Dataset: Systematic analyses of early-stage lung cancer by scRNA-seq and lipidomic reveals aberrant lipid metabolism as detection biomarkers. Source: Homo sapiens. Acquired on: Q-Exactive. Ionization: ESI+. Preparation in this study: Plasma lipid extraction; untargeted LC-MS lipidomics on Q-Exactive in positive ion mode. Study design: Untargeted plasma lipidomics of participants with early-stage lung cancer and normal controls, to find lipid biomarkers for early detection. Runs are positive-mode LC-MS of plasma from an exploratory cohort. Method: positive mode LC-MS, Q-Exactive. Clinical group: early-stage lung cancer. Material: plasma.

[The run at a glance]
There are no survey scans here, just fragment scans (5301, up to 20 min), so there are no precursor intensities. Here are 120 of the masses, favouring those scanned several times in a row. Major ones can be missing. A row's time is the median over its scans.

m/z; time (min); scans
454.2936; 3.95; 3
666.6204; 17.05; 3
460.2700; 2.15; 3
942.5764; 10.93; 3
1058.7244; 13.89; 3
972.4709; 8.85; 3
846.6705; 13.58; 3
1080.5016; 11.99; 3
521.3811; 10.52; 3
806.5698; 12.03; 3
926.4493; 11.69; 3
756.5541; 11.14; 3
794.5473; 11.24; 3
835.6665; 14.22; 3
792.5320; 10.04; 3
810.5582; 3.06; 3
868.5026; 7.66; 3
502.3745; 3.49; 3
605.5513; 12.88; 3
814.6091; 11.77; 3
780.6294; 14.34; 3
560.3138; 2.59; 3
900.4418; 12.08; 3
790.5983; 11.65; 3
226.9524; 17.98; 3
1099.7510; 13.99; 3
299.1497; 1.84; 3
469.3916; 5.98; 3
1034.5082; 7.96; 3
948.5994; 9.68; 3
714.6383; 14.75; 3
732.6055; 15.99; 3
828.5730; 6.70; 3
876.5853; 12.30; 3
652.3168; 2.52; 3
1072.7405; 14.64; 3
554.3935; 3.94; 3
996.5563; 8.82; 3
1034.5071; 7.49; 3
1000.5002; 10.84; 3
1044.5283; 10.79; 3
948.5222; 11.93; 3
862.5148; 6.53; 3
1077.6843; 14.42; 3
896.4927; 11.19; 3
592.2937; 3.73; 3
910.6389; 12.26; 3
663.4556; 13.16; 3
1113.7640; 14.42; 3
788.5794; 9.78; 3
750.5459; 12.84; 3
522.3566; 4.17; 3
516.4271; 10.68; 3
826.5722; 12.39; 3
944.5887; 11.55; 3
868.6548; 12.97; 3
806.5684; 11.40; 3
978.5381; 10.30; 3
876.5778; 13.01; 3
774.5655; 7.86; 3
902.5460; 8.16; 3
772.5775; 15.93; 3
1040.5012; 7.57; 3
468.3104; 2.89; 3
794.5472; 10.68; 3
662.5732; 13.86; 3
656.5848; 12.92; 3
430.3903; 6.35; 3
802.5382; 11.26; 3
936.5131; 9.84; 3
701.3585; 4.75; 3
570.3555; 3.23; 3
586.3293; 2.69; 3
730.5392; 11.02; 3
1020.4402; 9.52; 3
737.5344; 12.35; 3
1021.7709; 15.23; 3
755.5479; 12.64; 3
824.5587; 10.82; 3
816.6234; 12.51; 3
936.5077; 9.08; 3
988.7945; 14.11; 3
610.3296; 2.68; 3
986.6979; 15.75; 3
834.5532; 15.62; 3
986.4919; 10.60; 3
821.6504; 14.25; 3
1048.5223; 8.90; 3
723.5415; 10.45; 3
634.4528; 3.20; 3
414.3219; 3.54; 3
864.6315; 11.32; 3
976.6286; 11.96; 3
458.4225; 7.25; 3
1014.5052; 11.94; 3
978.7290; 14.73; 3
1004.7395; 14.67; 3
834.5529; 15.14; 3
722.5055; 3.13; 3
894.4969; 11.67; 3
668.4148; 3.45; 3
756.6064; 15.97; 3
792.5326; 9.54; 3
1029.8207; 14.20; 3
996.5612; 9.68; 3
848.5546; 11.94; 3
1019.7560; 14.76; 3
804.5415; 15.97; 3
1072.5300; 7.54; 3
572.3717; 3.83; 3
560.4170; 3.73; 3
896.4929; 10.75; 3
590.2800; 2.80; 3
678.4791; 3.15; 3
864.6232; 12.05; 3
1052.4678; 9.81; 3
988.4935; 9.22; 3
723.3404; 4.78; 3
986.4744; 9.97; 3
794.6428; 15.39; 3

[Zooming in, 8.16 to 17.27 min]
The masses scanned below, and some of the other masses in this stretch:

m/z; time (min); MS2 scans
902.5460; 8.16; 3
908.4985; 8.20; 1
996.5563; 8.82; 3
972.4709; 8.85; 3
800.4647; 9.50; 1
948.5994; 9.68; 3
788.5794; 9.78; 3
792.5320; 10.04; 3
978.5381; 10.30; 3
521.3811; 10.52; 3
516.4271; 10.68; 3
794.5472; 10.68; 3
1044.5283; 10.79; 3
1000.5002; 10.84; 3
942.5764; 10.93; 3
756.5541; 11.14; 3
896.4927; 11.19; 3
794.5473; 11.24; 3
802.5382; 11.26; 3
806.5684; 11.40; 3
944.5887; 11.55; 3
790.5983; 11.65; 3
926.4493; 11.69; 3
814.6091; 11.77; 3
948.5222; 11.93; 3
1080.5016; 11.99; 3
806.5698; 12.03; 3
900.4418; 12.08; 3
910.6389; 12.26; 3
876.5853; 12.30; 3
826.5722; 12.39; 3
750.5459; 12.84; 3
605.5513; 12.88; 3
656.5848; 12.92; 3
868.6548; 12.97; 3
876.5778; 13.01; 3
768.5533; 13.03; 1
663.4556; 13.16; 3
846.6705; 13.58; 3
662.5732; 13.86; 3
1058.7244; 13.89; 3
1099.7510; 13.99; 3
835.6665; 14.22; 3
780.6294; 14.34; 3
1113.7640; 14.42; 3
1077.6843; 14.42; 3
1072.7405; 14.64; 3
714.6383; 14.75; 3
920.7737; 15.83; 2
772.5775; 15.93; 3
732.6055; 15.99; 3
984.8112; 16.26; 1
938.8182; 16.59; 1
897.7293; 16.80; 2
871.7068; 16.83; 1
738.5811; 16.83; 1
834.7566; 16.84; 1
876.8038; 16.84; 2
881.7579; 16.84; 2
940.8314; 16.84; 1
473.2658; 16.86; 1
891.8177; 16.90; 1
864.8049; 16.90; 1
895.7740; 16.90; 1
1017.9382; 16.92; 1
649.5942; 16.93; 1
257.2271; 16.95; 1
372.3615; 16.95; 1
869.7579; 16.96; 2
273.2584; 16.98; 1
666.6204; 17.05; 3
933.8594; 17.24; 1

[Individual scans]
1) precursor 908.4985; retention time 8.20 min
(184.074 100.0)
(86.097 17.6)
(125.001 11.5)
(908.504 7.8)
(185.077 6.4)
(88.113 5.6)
Low-mass fragments fit 88.113 C5H14N+, 86.097 C5H12N+. No formula scored well. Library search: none.

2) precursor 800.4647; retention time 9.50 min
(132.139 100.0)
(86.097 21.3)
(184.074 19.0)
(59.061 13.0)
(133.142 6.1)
Low-mass fragments fit 132.139 C7H18NO+, 86.097 C5H12N+, 59.061 C2H7N2+. No formula scored well. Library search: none.

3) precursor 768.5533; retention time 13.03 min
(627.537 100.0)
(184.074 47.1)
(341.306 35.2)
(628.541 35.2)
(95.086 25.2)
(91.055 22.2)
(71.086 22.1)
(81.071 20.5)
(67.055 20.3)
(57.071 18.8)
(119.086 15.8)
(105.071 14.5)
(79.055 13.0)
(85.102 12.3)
Composition C43H79NO8P+; not identified further. Likely class: Glycerophospholipids.
Fragment ions: 57.071 = C4H9+; 67.055 = C5H7+; 71.086 = C5H11+; 79.055 = C6H7+; 81.071 = C6H9+; 85.102 = C6H13+; 91.055 = C7H7+; 95.086 = C7H11+; 105.071 = C8H9+; 119.086 = C9H11+; 341.306 = C21H41O3+; 627.537 = C41H71O4+

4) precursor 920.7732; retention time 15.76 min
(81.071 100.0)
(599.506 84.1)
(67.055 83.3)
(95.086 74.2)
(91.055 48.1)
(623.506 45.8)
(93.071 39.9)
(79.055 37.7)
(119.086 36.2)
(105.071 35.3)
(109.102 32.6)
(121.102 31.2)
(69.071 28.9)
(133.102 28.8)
Composition C59H102NO6+; not identified further. Likely class: Glycerolipids.
Fragment ions: 67.055 = C5H7+; 69.071 = C5H9+; 79.055 = C6H7+; 81.071 = C6H9+; 91.055 = C7H7+; 93.071 = C7H9+; 95.086 = C7H11+; 105.071 = C8H9+; 109.102 = C8H13+; 119.086 = C9H11+; 121.102 = C9H13+; 133.102 = C10H13+; 599.506 = C39H67O4+; 623.506 = C41H67O4+

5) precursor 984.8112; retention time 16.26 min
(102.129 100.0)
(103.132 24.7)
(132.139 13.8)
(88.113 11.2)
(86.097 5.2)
Low-mass fragments fit 132.139 C7H18NO+, 102.129 C6H16N+, 88.113 C5H14N+, 86.097 C5H12N+. No formula scored well. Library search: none.

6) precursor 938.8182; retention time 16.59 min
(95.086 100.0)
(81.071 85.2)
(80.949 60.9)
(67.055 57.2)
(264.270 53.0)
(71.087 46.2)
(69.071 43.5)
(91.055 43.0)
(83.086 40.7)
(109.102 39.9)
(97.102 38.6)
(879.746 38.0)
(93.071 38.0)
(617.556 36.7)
Composition C60H108NO6+; not identified further. Likely class: Glycerolipids.
Fragment ions: 67.055 = C5H7+; 69.071 = C5H9+; 71.087 = C5H11+; 81.071 = C6H9+; 83.086 = C6H11+; 91.055 = C7H7+; 93.071 = C7H9+; 95.086 = C7H11+; 97.102 = C7H13+; 109.102 = C8H13+; 264.270 = C18H34N+; 617.556 = C40H73O4+; 879.746 = C57H99O6+ (C3H9N lost)

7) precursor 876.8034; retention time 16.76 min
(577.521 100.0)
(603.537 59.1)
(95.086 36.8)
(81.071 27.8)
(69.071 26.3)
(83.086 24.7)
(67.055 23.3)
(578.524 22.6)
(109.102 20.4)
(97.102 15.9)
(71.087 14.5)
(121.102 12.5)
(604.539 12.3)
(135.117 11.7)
Lipid: TG 52:2 (C55H102O6, [M+NH4]+). Sum composition; the individual chains are not resolved.
Fragment ions: 67.055 = C5H7+; 69.071 = C5H9+; 71.087 = C5H11+; 81.071 = C6H9+; 83.086 = C6H11+; 95.086 = C7H11+; 97.102 = C7H13+; 109.102 = C8H13+; 121.102 = C9H13+; 135.117 = C10H15+; 577.521 = C37H69O4+; 603.537 = C39H71O4+

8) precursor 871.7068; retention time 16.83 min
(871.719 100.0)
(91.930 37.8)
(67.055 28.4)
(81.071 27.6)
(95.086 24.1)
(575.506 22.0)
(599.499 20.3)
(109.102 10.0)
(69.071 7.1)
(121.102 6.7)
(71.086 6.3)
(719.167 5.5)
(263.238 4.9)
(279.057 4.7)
Low-mass fragments fit 121.102 C9H13+, 109.102 C8H13+, 95.086 C7H11+, 81.071 C6H9+, 71.086 C5H11+, 69.071 C5H9+, 67.055 C5H7+. No formula scored well. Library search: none.

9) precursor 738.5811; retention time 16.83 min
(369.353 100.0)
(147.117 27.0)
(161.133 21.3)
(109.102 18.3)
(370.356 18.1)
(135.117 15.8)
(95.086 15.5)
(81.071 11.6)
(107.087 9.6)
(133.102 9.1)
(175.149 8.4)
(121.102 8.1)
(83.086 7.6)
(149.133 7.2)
Low-mass fragments fit 149.133 C11H17+, 135.117 C10H15+, 133.102 C10H13+, 121.102 C9H13+, 109.102 C8H13+, 107.087 C8H11+, 95.086 C7H11+, 83.086 C6H11+, 81.071 C6H9+. No formula scored well. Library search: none.

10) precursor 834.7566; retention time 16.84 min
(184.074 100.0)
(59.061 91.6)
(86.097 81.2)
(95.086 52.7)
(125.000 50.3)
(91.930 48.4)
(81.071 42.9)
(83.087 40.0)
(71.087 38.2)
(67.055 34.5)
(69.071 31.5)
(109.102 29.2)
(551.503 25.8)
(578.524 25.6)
Low-mass fragments fit 109.102 C8H13+, 95.086 C7H11+, 86.097 C5H12N+, 83.087 C6H11+, 81.071 C6H9+, 71.087 C5H11+, 69.071 C5H9+, 67.055 C5H7+, 59.061 C2H7N2+. No formula scored well. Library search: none.

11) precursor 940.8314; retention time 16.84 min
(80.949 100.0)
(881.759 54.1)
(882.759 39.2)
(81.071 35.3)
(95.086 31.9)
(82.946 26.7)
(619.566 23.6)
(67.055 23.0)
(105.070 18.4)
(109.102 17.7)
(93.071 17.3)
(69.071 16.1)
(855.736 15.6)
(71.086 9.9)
Tentative composition C60H110NO6+.
Fragment ions: 67.055 = C5H7+; 69.071 = C5H9+; 71.086 = C5H11+; 81.071 = C6H9+; 93.071 = C7H9+; 95.086 = C7H11+; 105.070 = C8H9+; 109.102 = C8H13+; 619.566 = C40H75O4+; 855.736 = C54H97NO6+•; 881.759 = C57H101O6+ (C3H9N lost); 882.759 = C56H100NO6+ (C4H10 lost)

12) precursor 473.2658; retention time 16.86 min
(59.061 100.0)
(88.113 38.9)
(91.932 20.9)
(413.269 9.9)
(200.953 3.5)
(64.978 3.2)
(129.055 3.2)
Low-mass fragments fit 88.113 C5H14N+, 59.061 C2H7N2+. No formula scored well. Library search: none.

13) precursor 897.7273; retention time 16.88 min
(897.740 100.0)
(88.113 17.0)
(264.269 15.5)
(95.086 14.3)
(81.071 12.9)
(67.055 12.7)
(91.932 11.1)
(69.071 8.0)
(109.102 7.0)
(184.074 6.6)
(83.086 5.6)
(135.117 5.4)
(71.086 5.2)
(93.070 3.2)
Elutes with scan 7, and the two masses fit one molecule, C55H102O6, as [M+NH4]+ there and [M+K]+ here. Going by this scan only: Low-mass fragments fit 135.117 C10H15+, 109.102 C8H13+, 95.086 C7H11+, 93.070 C7H9+, 88.113 C5H14N+, 83.086 C6H11+, 81.071 C6H9+, 71.086 C5H11+, 69.071 C5H9+, 67.055 C5H7+. No formula scored well. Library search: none.

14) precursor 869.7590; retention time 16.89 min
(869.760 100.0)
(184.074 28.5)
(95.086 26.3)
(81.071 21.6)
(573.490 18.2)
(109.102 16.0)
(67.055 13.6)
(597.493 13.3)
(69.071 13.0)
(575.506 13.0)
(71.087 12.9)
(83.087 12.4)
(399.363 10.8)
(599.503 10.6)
Low-mass fragments fit 109.102 C8H13+, 95.086 C7H11+, 83.087 C6H11+, 81.071 C6H9+, 71.087 C5H11+, 69.071 C5H9+, 67.055 C5H7+. No formula scored well. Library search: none.

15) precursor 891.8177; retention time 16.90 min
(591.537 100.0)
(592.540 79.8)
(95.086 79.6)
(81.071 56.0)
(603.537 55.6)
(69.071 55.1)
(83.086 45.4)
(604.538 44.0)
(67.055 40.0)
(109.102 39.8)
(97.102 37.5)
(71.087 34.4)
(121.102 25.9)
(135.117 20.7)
Composition C56H108NO6+; not identified further. Likely class: Glycerolipids. The selected precursor is its M+1 isotope peak.

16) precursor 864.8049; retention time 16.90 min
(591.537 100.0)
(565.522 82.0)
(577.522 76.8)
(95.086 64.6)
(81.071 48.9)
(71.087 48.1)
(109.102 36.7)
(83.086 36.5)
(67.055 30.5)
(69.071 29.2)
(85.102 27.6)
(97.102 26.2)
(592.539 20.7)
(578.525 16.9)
Lipid: TG 51:1 (C54H102O6, [M+NH4]+).
Fragment ions: 67.055 = C5H7+; 69.071 = C5H9+; 71.087 = C5H11+; 81.071 = C6H9+; 83.086 = C6H11+; 85.102 = C6H13+; 95.086 = C7H11+; 97.102 = C7H13+; 109.102 = C8H13+; 565.522 = C36H69O4+; 577.522 = C37H69O4+; 591.537 = C38H71O4+

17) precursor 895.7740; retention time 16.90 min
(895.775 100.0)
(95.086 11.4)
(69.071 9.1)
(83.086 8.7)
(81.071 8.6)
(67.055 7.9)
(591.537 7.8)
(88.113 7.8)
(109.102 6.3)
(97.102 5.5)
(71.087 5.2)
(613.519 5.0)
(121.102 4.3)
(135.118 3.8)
Tentative composition C56H104NaO6+.
Fragment ions: 67.055 = C5H7+; 69.071 = C5H9+; 71.087 = C5H11+; 81.071 = C6H9+; 83.086 = C6H11+; 95.086 = C7H11+; 97.102 = C7H13+; 109.102 = C8H13+; 121.102 = C9H13+; 135.118 = C10H15+; 895.775 = precursor

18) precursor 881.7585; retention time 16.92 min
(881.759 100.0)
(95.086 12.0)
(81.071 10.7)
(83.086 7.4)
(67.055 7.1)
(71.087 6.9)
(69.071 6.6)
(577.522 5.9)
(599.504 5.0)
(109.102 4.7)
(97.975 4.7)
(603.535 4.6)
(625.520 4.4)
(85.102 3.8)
Appears at about the same time as scan 7, and the two masses fit one molecule, C55H102O6, as [M+NH4]+ there and [M+Na]+ here. That would make the ion C55H102NaO6+.
Fragment ions: 67.055 = C5H7+; 69.071 = C5H9+; 71.087 = C5H11+; 81.071 = C6H9+; 83.086 = C6H11+; 85.102 = C6H13+; 95.086 = C7H11+; 109.102 = C8H13+; 625.520 = C39H70NaO4+; 881.759 = precursor

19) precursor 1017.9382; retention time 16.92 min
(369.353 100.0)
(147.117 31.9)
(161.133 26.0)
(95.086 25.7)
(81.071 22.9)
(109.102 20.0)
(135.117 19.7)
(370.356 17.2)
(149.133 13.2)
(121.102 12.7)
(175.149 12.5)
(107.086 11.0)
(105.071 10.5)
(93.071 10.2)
Low-mass fragments fit 149.133 C11H17+, 147.117 C11H15+, 135.117 C10H15+, 121.102 C9H13+, 109.102 C8H13+, 107.086 C8H11+, 105.071 C8H9+, 95.086 C7H11+, 93.071 C7H9+, 81.071 C6H9+. No formula scored well. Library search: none.

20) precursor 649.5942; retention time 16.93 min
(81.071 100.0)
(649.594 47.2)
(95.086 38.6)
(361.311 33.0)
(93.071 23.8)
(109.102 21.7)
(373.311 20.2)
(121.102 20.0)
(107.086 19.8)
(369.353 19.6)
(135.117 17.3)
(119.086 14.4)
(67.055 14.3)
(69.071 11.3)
Tentatively the lipid CE 18:2 (C45H76O2, [M+H]+).
Fragment ions: 67.055 = C5H7+; 69.071 = C5H9+; 81.071 = C6H9+; 93.071 = C7H9+; 95.086 = C7H11+; 107.086 = C8H11+; 109.102 = C8H13+; 119.086 = C9H11+; 121.102 = C9H13+; 135.117 = C10H15+; 361.311 = C24H41O2+; 369.353 = C27H45+; 373.311 = C25H41O2+; 649.594 = precursor

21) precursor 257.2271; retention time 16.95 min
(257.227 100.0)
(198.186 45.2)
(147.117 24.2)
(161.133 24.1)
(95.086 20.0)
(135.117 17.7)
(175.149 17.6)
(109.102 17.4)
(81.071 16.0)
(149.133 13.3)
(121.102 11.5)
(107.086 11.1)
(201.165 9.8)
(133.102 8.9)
Composition C19H29+; not identified further.
Candidates, with the chance of each: CC12C=CCC1C1CC=C3CCCCC3(C)C1CC2 as [M+H]+: 0.21; Androstenol, CC12C=CCC1C1CCC3CC(O)CCC3(C)C1CC2 as [M+H-H2O]+: 0.07; Androstane-3,17-diol, CC12CCC3C(CCC4CC(O)CCC43C)C1CCC2O as [M+H-2H2O]+: 0.06; CC12CCCC=C1CCC1C2CCC2(C)C(O)CCC12 as [M+H-H2O]+: 0.04; none of these: 0.62
Fragment ions: 81.071 = C6H9+; 95.086 = C7H11+; 107.086 = C8H11+; 109.102 = C8H13+; 121.102 = C9H13+; 133.102 = C10H13+; 135.117 = C10H15+; 147.117 = C11H15+; 149.133 = C11H17+; 161.133 = C12H17+ (C7H12 lost); 175.149 = C13H19+ (C6H10 lost); 201.165 = C15H21+ (C4H8 lost); 257.227 = precursor

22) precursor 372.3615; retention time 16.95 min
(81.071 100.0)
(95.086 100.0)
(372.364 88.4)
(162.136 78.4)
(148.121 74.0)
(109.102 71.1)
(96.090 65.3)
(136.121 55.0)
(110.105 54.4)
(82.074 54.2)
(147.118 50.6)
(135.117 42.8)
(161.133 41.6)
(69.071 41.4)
Low-mass fragments fit 161.133 C12H17+, 147.118 C11H15+, 135.117 C10H15+, 109.102 C8H13+, 95.086 C7H11+, 81.071 C6H9+, 69.071 C5H9+. No formula scored well. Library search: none.

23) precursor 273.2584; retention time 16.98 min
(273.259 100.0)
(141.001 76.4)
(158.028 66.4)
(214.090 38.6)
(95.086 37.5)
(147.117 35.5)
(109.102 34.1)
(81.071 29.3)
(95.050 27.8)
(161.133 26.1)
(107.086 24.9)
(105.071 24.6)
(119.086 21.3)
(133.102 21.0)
Tentative composition C20H33+.
Fragment ions: 81.071 = C6H9+; 95.086 = C7H11+; 105.071 = C8H9+; 107.086 = C8H11+; 109.102 = C8H13+; 119.086 = C9H11+; 133.102 = C10H13+; 147.117 = C11H15+; 161.133 = C12H17+; 273.259 = precursor

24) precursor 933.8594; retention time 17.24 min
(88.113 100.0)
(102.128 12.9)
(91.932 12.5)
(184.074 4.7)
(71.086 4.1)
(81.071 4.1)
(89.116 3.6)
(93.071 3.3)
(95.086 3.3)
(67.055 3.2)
Composition C58H113N2O6+; not identified further. Another ion of the same compound would help confirm this.
Fragment ions: 71.086 = C5H11+; 81.071 = C6H9+; 88.113 = C5H14N+; 102.128 = C6H16N+

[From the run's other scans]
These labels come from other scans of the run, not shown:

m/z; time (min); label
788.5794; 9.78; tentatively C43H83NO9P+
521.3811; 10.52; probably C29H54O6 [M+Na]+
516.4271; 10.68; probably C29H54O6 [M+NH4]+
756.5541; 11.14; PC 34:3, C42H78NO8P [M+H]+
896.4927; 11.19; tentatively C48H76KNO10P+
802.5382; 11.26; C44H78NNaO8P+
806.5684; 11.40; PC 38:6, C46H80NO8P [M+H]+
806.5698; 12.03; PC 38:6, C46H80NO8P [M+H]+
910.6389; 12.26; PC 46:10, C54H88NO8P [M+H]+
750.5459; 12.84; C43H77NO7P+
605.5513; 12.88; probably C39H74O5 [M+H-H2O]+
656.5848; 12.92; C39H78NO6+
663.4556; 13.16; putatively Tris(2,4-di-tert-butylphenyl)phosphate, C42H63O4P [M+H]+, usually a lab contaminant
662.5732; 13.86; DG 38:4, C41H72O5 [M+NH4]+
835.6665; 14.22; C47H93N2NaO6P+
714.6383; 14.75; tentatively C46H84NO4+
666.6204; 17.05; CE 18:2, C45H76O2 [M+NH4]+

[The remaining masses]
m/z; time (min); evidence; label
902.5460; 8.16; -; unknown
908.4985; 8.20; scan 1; unknown
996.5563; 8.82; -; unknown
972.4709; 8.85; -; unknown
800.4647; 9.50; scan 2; unknown
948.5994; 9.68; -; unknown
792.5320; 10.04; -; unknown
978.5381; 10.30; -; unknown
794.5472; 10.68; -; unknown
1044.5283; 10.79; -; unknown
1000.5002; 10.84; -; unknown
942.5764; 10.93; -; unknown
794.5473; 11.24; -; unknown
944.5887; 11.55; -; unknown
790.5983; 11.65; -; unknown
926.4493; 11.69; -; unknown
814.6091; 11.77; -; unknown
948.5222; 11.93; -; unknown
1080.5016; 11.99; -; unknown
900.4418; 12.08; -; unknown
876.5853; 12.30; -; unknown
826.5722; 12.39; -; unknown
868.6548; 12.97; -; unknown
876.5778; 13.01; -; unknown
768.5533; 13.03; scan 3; C43H79NO8P+
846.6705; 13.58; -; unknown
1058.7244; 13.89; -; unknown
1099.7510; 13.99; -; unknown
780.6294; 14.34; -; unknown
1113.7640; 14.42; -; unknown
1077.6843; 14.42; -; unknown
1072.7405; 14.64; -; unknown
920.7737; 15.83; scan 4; C59H102NO6+
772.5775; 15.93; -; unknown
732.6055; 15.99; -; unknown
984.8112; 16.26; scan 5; unknown
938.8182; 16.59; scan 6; C60H108NO6+
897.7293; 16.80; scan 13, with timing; probably [M+K]+ of the molecule that gives 876.8038 (TG 52:2)
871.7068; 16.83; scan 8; unknown
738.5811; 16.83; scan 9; unknown
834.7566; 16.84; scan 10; unknown
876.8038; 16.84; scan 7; TG 52:2, C55H102O6 [M+NH4]+
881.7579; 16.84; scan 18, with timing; probably [M+Na]+ of the molecule that gives 876.8038 (TG 52:2)
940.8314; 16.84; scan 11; tentatively C60H110NO6+
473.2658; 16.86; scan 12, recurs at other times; unknown (perhaps background, or a peak's tail)
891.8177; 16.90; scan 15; perhaps an isotope peak of C56H108NO6+
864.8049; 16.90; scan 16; TG 51:1, C54H102O6 [M+NH4]+
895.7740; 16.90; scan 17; tentatively C56H104NaO6+
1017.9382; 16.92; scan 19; unknown
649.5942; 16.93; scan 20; tentatively CE 18:2, C45H76O2 [M+H]+
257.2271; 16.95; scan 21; C19H29+
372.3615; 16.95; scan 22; unknown
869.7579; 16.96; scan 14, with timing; probably [M+Na]+ of the molecule that gives 864.8049 (TG 51:1)
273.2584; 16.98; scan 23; tentatively C20H33+
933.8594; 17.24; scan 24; probably C58H113N2O6+

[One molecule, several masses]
- At 16.84 min, 3 masses probably come from one molecule, TG 52:2 (C55H102O6): 876.8038 [M+NH4]+, 881.7579 [M+Na]+ and 897.7293 [M+K]+.
- At 16.90 min, 2 masses probably come from one molecule, TG 51:1 (C54H102O6): 864.8049 [M+NH4]+ and 869.7579 [M+Na]+.